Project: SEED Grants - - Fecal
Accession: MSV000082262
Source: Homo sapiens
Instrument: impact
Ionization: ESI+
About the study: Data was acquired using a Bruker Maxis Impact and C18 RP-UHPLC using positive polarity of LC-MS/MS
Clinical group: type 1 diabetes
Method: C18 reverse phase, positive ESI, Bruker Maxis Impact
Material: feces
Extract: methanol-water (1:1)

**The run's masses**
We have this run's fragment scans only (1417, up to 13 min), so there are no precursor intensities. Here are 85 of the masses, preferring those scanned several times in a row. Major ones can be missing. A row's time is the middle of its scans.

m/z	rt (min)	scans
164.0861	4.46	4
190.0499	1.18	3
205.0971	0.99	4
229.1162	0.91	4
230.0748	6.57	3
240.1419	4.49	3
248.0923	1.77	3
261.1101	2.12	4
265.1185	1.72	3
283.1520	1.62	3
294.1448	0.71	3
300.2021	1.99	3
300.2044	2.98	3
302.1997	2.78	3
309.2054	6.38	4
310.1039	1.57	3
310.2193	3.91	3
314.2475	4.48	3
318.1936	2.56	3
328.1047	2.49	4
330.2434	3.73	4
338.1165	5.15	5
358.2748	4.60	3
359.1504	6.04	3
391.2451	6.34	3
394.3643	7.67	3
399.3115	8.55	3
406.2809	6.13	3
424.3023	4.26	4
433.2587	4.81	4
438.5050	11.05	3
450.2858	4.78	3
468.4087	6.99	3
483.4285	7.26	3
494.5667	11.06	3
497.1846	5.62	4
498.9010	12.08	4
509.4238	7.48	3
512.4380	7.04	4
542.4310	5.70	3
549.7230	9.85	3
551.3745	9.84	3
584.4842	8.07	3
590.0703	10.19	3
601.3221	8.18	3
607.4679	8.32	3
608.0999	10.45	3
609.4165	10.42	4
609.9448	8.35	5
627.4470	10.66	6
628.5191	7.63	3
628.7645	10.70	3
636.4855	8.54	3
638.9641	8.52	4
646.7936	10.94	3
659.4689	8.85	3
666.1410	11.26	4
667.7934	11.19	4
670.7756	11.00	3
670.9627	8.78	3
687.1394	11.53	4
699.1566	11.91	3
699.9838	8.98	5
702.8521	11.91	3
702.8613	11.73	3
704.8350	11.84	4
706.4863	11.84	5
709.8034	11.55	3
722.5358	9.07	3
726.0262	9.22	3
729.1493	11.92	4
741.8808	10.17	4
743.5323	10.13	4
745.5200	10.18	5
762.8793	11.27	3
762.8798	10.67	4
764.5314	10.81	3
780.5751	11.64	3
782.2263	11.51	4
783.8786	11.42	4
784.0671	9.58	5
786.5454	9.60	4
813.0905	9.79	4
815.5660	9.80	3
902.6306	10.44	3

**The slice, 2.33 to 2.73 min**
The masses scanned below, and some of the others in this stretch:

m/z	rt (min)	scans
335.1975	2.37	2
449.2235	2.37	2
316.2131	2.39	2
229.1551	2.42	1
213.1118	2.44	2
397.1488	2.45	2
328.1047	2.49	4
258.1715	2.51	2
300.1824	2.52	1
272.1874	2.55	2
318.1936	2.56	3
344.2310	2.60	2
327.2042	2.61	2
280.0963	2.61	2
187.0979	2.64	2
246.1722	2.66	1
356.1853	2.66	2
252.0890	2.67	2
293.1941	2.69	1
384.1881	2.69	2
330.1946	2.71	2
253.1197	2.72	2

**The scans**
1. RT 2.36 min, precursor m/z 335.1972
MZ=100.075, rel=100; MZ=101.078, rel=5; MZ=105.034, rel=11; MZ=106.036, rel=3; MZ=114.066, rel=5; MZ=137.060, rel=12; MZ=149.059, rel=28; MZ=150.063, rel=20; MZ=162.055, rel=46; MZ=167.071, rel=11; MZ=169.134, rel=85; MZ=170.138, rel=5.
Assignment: Composition C18H27N2O4+; not identified further. Estimated probability 0.96. Class: Benzene and substituted derivatives.
Annotated peaks:
- 169.134: C9H17N2O+
- 167.071: C9H11O3+
- 162.055: C9H8NO2+
- 149.059: C9H9O2+
- 137.060: C8H9O2+
- 105.034: C7H5O+
- 100.075: C5H10NO+

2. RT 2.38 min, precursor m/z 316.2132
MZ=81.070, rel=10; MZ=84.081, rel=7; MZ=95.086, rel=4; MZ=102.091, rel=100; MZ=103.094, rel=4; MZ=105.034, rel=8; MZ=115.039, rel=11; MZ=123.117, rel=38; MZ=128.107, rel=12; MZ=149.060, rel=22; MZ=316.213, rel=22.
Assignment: Likely formula C16H29NO5 ([M+H]+, ion C16H30NO5+). Estimated probability 0.89. Class: Fatty Acyls.
Annotated peaks:
- 316.213: C16H30NO5+ (precursor)
- 149.060: C9H9O2+
- 128.107: C7H14NO+
- 123.117: C9H15+
- 115.039: C5H7O3+
- 105.034: C7H5O+
- 102.091: C5H12NO+
- 84.081: C5H10N+
- 81.070: C6H9+
Possible structures for C16H29NO5 [M+H]+ (probability):
- COC(=O)CCC(=O)OCCN1C(C)(C)CC(O)CC1(C)C, p=0.11
- CC1(C)CC(OC(=O)CCCC(=O)O)CC(C)(C)N1CCO (in silico), p=0.03
- COC(=O)CCC(=O)OC1CC(C)(C)N(CCO)C(C)(C)C1 (in silico), p=0.03
- something else, p=0.83

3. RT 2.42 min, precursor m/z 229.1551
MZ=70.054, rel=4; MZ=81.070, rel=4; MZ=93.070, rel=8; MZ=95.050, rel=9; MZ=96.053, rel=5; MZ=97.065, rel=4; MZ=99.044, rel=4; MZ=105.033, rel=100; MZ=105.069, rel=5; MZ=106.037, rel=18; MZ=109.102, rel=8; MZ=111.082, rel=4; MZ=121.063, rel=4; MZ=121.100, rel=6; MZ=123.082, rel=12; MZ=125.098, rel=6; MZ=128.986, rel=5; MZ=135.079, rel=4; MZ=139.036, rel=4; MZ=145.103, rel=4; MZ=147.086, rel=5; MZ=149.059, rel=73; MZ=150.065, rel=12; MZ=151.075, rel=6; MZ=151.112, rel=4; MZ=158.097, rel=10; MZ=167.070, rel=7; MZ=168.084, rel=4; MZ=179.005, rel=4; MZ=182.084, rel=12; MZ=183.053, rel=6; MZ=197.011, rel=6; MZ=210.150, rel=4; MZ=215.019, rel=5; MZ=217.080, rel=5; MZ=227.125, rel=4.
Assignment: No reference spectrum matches. No formula scored well. Fragments with one fitting formula: 123.082 C8H11O+, 109.102 C8H13+, 95.050 C6H7O+.

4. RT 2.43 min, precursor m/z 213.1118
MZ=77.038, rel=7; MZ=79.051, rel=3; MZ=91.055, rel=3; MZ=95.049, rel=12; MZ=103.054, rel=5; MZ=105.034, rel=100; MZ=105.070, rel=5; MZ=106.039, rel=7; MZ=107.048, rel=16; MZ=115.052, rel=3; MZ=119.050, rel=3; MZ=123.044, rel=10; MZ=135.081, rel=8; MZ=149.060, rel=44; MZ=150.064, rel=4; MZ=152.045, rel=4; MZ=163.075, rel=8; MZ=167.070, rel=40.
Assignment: Likely formula C11H16O4 ([M+H]+, ion C11H17O4+). Estimated probability 0.85.
Annotated peaks:
- 167.070: C9H11O3+
- 163.075: C10H11O2+
- 149.060: C9H9O2+
- 135.081: C9H11O+
- 123.044: C7H7O2+
- 107.048: C7H7O+
- 105.070: C8H9+
- 105.034: C7H5O+
- 103.054: C8H7+
- 95.049: C6H7O+
- 77.038: C6H5+
Possible structures for C11H16O4 [M+H]+ (probability):
- 4-(3-hydroxypropyl)-2,6-dimethoxyphenol, COc1cc(CCCO)cc(OC)c1O, p=0.11
- 2-[2-hydroxyethoxy(phenyl)methoxy]ethanol, OCCOC(OCCO)c1ccccc1, p=0.04
- something else, p=0.85

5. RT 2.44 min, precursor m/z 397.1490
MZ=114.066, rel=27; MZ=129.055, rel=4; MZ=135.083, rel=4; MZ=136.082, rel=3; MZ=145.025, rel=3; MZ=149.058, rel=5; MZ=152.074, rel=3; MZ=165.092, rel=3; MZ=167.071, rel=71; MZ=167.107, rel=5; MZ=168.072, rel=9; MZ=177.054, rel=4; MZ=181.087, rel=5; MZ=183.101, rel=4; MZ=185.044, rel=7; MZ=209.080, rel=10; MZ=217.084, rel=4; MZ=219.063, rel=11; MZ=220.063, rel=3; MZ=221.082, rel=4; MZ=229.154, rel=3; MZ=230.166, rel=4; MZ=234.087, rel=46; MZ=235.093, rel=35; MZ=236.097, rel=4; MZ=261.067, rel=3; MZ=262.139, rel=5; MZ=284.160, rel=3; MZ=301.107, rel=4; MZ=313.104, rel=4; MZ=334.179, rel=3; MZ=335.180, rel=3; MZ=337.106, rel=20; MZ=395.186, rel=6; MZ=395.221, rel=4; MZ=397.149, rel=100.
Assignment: Likely formula C17H26O9 ([M+Na]+, ion C17H26NaO9+). This scan alone may not settle the call. Estimated probability 0.92.
Annotated peaks:
- 397.149: C17H26NaO9+ (precursor)
- 235.093: C11H16NaO4+
- 229.154: C14H22NaO+
- 221.082: C12H13O4+
- 219.063: C10H12NaO4+
- 185.044: C8H9O5+
- 183.101: C10H15O3+
- 181.087: C10H13O3+
- 177.054: C10H9O3+
- 167.107: C10H15O2+
- 167.071: C9H11O3+
- 165.092: C10H13O2+
- 145.025: C7H6NaO2+
- 129.055: C6H9O3+
Possible structures for C17H26O9 [M+Na]+ (probability):
- Dihydrosyringin, COc1cc(CCCO)cc(OC)c1OC1OC(CO)C(O)C(O)C1O, p=0.17
- something else, p=0.83

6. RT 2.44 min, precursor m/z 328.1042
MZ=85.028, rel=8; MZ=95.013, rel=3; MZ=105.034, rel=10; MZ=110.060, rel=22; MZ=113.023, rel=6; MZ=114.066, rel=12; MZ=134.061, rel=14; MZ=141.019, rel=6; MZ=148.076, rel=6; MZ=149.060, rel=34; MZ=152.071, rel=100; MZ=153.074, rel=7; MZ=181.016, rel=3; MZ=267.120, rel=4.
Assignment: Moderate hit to Acetaminophen glucuronide, CC(=O)Nc1ccc(OC2OC(C(=O)O)C(O)C(O)C2O)cc1; C14H17NO8 as [M+H]+. The formula is firmer than the structure. Compound class: Organooxygen compounds.
Annotated peaks:
- 152.071: C8H10NO2+
- 141.019: C6H5O4+
- 113.023: C5H5O3+
- 110.060: C6H8NO+
- 95.013: C5H3O2+
- 85.028: C4H5O2+

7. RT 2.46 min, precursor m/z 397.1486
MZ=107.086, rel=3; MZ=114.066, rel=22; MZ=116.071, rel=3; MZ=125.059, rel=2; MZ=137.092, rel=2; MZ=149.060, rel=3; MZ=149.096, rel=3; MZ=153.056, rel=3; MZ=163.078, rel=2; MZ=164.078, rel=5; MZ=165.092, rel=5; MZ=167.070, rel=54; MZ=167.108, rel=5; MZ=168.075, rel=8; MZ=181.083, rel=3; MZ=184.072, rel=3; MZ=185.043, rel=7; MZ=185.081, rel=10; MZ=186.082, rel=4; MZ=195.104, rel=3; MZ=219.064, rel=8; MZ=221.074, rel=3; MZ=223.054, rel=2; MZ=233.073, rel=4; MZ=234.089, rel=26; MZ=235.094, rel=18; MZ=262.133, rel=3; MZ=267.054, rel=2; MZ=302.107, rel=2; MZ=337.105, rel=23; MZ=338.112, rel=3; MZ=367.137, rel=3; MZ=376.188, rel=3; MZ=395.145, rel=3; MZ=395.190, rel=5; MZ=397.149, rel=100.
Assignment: Likely formula C17H26O9 ([M+Na]+, ion C17H26NaO9+). This scan alone may not settle the call. Estimated probability 0.71.
Annotated peaks:
- 367.137: C16H24NaO8+
- 235.094: C11H16NaO4+
- 219.064: C10H12NaO4+
- 185.081: C9H13O4+
- 181.083: C8H14NaO3+
- 167.070: C9H11O3+
- 165.092: C10H13O2+
- 149.096: C10H13O+
- 149.060: C9H9O2+
- 137.092: C7H14NaO+
- 107.086: C8H11+

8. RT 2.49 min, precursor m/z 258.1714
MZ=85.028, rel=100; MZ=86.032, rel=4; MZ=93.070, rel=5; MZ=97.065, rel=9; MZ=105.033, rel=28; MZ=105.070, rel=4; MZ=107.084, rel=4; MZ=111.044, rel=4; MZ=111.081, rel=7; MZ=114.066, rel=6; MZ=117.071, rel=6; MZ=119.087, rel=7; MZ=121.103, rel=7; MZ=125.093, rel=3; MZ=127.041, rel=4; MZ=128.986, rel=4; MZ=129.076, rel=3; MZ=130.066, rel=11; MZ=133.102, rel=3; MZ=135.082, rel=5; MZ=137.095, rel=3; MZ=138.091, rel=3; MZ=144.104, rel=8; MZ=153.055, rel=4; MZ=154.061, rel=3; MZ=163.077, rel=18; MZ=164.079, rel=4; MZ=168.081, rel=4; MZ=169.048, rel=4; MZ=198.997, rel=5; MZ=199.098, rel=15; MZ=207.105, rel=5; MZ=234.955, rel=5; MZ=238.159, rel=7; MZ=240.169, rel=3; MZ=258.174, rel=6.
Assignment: CAR 6:1, C13H23NO4, [M+H]+; acylcarnitine by its class-specific fragments.
Annotated peaks:
- 199.098: C10H15O4+
- 163.077: C10H11O2+
- 130.066: C9H8N+
- 121.103: C9H13+
- 119.087: C9H11+
- 117.071: C9H9+
- 111.081: C7H11O+
- 111.044: C6H7O2+
- 105.070: C8H9+
- 105.033: C7H5O+
- 97.065: C6H9O+
- 93.070: C7H9+
- 85.028: C4H5O2+

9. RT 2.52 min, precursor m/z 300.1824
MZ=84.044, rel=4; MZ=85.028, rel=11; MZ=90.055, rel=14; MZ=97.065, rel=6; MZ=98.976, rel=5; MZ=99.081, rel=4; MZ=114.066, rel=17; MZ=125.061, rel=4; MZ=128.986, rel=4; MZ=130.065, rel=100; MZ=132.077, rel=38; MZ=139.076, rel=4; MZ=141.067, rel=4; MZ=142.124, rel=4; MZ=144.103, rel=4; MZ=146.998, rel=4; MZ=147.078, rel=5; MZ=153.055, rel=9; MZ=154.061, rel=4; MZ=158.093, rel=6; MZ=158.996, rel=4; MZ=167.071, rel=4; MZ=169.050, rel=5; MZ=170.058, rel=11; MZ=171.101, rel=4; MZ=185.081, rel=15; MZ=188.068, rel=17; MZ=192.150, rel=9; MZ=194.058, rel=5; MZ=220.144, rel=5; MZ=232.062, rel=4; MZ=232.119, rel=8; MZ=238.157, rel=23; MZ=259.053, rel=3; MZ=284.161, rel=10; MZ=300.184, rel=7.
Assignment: Tentative composition C15H26NO5+. This ion alone may not settle the call. Estimated probability 0.67.
Annotated peaks:
- 232.119: C10H18NO5+
- 185.081: C9H13O4+
- 169.050: C8H9O4+
- 153.055: C8H9O3+
- 142.124: C8H16NO+
- 130.065: C9H8N+
- 97.065: C6H9O+
- 90.055: C3H8NO2+
- 85.028: C4H5O2+
- 84.044: C4H6NO+

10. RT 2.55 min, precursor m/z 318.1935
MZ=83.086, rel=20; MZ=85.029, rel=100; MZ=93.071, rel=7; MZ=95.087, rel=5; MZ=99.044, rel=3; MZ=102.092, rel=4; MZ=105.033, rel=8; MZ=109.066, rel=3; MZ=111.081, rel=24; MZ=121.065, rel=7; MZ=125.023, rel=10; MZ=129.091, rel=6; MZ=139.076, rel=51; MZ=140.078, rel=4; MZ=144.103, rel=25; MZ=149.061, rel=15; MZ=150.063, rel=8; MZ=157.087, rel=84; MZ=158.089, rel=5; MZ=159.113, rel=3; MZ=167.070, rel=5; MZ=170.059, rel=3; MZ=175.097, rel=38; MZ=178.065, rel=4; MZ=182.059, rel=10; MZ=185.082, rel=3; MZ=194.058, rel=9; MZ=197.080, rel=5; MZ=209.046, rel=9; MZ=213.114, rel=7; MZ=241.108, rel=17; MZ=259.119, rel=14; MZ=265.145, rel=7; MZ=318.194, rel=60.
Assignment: Tentatively the lipid CAR 8:1;O2 (C15H27NO6, [M+H]+). Estimated probability 0.53.
Annotated peaks:
- 318.194: C15H28NO6+ (precursor)
- 265.145: C15H21O4+
- 259.119: C12H19O6+
- 241.108: C12H17O5+
- 175.097: C8H15O4+
- 167.070: C9H11O3+
- 157.087: C8H13O3+
- 144.103: C7H14NO2+
- 139.076: C8H11O2+
- 129.091: C7H13O2+
- 125.023: C6H5O3+
- 121.065: C8H9O+
- 111.081: C7H11O+
- 105.033: C7H5O+
- 102.092: C5H12NO+
- 95.087: C7H11+
- 93.071: C7H9+
- 85.029: C4H5O2+
- 83.086: C6H11+

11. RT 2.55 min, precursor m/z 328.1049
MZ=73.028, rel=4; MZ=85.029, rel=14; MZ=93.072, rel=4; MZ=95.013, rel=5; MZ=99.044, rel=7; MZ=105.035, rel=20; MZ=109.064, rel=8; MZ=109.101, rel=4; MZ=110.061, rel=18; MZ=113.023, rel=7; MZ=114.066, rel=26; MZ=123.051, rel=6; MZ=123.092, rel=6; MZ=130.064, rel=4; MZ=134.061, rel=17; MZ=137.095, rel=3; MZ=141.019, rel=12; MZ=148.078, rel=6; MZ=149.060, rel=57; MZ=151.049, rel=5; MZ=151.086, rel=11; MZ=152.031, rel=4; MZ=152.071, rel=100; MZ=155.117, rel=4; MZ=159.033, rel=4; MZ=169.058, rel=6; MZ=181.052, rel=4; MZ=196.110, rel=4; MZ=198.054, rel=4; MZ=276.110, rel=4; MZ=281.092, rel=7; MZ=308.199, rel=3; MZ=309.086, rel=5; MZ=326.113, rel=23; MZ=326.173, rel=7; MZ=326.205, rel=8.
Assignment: [M+H]+ of C14H17NO8; a weak lead is Acetaminophen glucuronide, CC(=O)Nc1ccc(OC2OC(C(=O)O)C(O)C(O)C2O)cc1 or something close to it. Estimated probability 0.56. Class: Organooxygen compounds.
Annotated peaks:
- 198.054: C12H8NO2+
- 152.071: C8H10NO2+
- 149.060: C9H9O2+
- 141.019: C6H5O4+
- 134.061: C8H8NO+
- 113.023: C5H5O3+
- 110.061: C6H8NO+
- 109.101: C8H13+
- 109.064: C7H9O+
- 105.035: C7H5O+
- 99.044: C5H7O2+
- 95.013: C5H3O2+
- 85.029: C4H5O2+
- 73.028: C3H5O2+
Possible structures for C14H17NO8 [M+H]+ (probability):
- Acetaminophen glucuronide, CC(=O)Nc1ccc(OC2OC(C(=O)O)C(O)C(O)C2O)cc1, p=0.26
- something else, p=0.74

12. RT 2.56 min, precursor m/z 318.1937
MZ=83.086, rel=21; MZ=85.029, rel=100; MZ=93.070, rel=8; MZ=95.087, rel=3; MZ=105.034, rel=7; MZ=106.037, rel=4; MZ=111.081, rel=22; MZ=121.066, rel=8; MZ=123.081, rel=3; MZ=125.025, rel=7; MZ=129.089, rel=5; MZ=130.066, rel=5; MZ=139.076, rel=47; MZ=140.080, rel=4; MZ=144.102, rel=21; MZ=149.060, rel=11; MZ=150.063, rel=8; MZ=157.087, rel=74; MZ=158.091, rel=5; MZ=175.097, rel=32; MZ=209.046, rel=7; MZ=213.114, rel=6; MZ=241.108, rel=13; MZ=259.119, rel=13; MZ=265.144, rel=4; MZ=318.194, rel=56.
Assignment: Tentatively the lipid CAR 8:1;O2 (C15H27NO6, [M+H]+). Estimated probability 0.53.
Annotated peaks:
- 265.144: C15H21O4+
- 259.119: C12H19O6+
- 241.108: C12H17O5+
- 175.097: C8H15O4+
- 157.087: C8H13O3+
- 149.060: C9H9O2+
- 144.102: C7H14NO2+
- 139.076: C8H11O2+
- 130.066: C9H8N+
- 129.089: C7H13O2+
- 121.066: C8H9O+
- 111.081: C7H11O+
- 105.034: C7H5O+
- 93.070: C7H9+
- 85.029: C4H5O2+
- 83.086: C6H11+

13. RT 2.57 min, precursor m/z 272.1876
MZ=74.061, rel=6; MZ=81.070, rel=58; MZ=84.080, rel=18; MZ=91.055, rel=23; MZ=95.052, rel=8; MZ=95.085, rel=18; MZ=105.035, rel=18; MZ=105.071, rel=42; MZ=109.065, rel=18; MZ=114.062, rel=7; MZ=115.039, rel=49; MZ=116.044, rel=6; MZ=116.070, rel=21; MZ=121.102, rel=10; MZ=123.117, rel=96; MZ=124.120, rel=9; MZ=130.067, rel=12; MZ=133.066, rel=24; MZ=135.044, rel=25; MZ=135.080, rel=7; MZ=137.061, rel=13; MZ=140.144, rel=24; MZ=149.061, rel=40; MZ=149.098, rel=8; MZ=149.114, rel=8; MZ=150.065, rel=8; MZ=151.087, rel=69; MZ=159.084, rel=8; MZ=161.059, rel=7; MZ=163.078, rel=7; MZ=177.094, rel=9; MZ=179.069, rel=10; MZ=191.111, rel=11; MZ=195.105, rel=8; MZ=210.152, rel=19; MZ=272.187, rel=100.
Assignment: Tentative composition C14H26NO4+. This scan alone may not settle the call. Estimated probability 0.75.
Annotated peaks:
- 272.187: C14H26NO4+ (precursor)
- 149.061: C9H9O2+
- 140.144: C9H18N+
- 137.061: C8H9O2+
- 135.080: C9H11O+
- 135.044: C8H7O2+
- 133.066: C9H9O+
- 123.117: C9H15+
- 121.102: C9H13+
- 116.070: C5H10NO2+
- 115.039: C5H7O3+
- 109.065: C7H9O+
- 105.071: C8H9+
- 95.085: C7H11+
- 91.055: C7H7+
- 84.080: C5H10N+
- 81.070: C6H9+
- 74.061: C3H8NO+
Possible structures for C14H25NO4 [M+H]+ (probability):
- CC1(C)CC(OC(=O)CCCC(=O)O)CC(C)(C)N1, p=0.28
- COC(=O)CCC(=O)OC1CC(C)(C)NC(C)(C)C1, p=0.18
- CC(CC(=O)OC1CC(C)(C)NC(C)(C)C1)C(=O)O, p=0.03
- something else, p=0.51

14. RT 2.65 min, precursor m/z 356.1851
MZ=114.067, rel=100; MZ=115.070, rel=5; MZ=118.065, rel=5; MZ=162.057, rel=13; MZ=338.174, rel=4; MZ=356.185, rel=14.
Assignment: Tentative composition C21H26NO4+. Estimated probability 0.70.
Annotated peaks:
- 356.185: C21H26NO4+ (precursor)
- 338.174: C21H24NO3+
- 118.065: C8H8N+

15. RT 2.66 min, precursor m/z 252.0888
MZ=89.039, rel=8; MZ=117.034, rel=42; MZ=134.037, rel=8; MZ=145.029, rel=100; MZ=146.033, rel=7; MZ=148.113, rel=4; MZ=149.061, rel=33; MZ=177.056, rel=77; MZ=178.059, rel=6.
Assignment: Composition C12H14NO5+; not identified further. Estimated probability 0.99.
Annotated peaks:
- 177.056: C10H9O3+
- 149.061: C9H9O2+
- 145.029: C9H5O2+
- 117.034: C8H5O+
- 89.039: C7H5+

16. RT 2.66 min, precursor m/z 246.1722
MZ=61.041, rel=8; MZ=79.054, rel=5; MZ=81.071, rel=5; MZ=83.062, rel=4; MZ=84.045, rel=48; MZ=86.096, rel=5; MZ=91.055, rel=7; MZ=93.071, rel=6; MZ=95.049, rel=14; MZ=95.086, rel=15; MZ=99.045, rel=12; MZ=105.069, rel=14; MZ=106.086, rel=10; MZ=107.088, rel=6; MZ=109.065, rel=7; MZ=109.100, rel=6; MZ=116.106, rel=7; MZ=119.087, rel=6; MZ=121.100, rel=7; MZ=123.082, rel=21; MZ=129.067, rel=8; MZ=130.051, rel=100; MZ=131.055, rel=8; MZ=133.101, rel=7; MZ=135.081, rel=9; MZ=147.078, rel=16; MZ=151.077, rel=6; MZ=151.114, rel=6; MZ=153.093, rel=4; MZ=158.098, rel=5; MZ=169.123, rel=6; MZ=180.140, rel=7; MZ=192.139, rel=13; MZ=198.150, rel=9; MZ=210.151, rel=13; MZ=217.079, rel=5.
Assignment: Composition C12H24NO4+; not identified further. Estimated probability 0.97.
Annotated peaks:
- 198.150: C11H20NO2+
- 192.139: C12H18NO+
- 180.140: C11H18NO+
- 169.123: C10H17O2+
- 158.098: C11H12N+
- 151.077: C9H11O2+
- 135.081: C9H11O+
- 133.101: C10H13+
- 130.051: C5H8NO3+
- 121.100: C9H13+
- 119.087: C9H11+
- 116.106: C6H14NO+
- 109.100: C8H13+
- 109.065: C7H9O+
- 106.086: C4H12NO2+
- 105.069: C8H9+
- 99.045: C5H7O2+
- 95.086: C7H11+
- 95.049: C6H7O+
- 93.071: C7H9+
- 91.055: C7H7+
- 86.096: C5H12N+
- 84.045: C4H6NO+
- 81.071: C6H9+
- 79.054: C6H7+

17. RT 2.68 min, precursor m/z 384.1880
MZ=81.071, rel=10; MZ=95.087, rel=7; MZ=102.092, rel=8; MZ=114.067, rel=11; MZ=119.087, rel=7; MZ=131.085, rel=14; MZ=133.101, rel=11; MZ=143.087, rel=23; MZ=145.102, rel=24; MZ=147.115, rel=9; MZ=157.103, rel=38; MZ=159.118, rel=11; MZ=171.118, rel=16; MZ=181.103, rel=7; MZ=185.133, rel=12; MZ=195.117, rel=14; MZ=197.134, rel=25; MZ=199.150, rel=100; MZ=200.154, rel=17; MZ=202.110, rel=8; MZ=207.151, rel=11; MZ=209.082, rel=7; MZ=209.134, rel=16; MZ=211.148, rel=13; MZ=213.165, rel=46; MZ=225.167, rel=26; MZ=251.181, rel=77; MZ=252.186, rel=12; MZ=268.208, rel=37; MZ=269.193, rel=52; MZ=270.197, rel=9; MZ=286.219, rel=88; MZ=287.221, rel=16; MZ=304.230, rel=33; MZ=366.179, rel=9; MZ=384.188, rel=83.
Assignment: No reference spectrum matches. Ranked ion formulas (unconfirmed): C19H31ClN3OS+, score 0.20. Losses from the precursor: SO3 to 304.230. Fragments with one fitting formula: 133.101 C10H13+, 95.087 C7H11+, 81.071 C6H9+.

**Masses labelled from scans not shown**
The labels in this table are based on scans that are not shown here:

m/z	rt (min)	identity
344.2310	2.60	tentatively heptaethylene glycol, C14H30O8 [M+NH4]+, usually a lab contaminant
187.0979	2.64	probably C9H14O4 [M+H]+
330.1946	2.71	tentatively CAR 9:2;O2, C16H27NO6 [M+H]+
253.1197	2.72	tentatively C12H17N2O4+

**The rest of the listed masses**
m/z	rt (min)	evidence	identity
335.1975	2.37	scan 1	C18H27N2O4+
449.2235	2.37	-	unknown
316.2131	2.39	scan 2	probably C16H29NO5 [M+H]+
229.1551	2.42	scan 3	unknown
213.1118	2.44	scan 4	probably C11H16O4 [M+H]+
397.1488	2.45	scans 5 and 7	probably C17H26O9 [M+Na]+
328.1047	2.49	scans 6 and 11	tentatively Acetaminophen glucuronide or an isomer, C14H17NO8 [M+H]+
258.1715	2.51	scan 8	CAR 6:1, C13H23NO4 [M+H]+
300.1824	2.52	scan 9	tentatively C15H26NO5+
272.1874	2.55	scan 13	tentatively C14H26NO4+
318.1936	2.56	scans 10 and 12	tentatively CAR 8:1;O2, C15H27NO6 [M+H]+
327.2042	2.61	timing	probably [M+H]+ of the molecule that gives 344.2310 (tentatively heptaethylene glycol), usually a lab contaminant
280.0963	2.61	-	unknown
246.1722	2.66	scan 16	C12H24NO4+
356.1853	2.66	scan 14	tentatively C21H26NO4+
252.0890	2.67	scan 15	C12H14NO5+
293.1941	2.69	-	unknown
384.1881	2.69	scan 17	unknown

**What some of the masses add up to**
- At 2.60 min, 2 masses probably come from one molecule, tentatively heptaethylene glycol (C14H30O8), usually a lab contaminant: 344.2310 [M+NH4]+ and 327.2042 [M+H]+.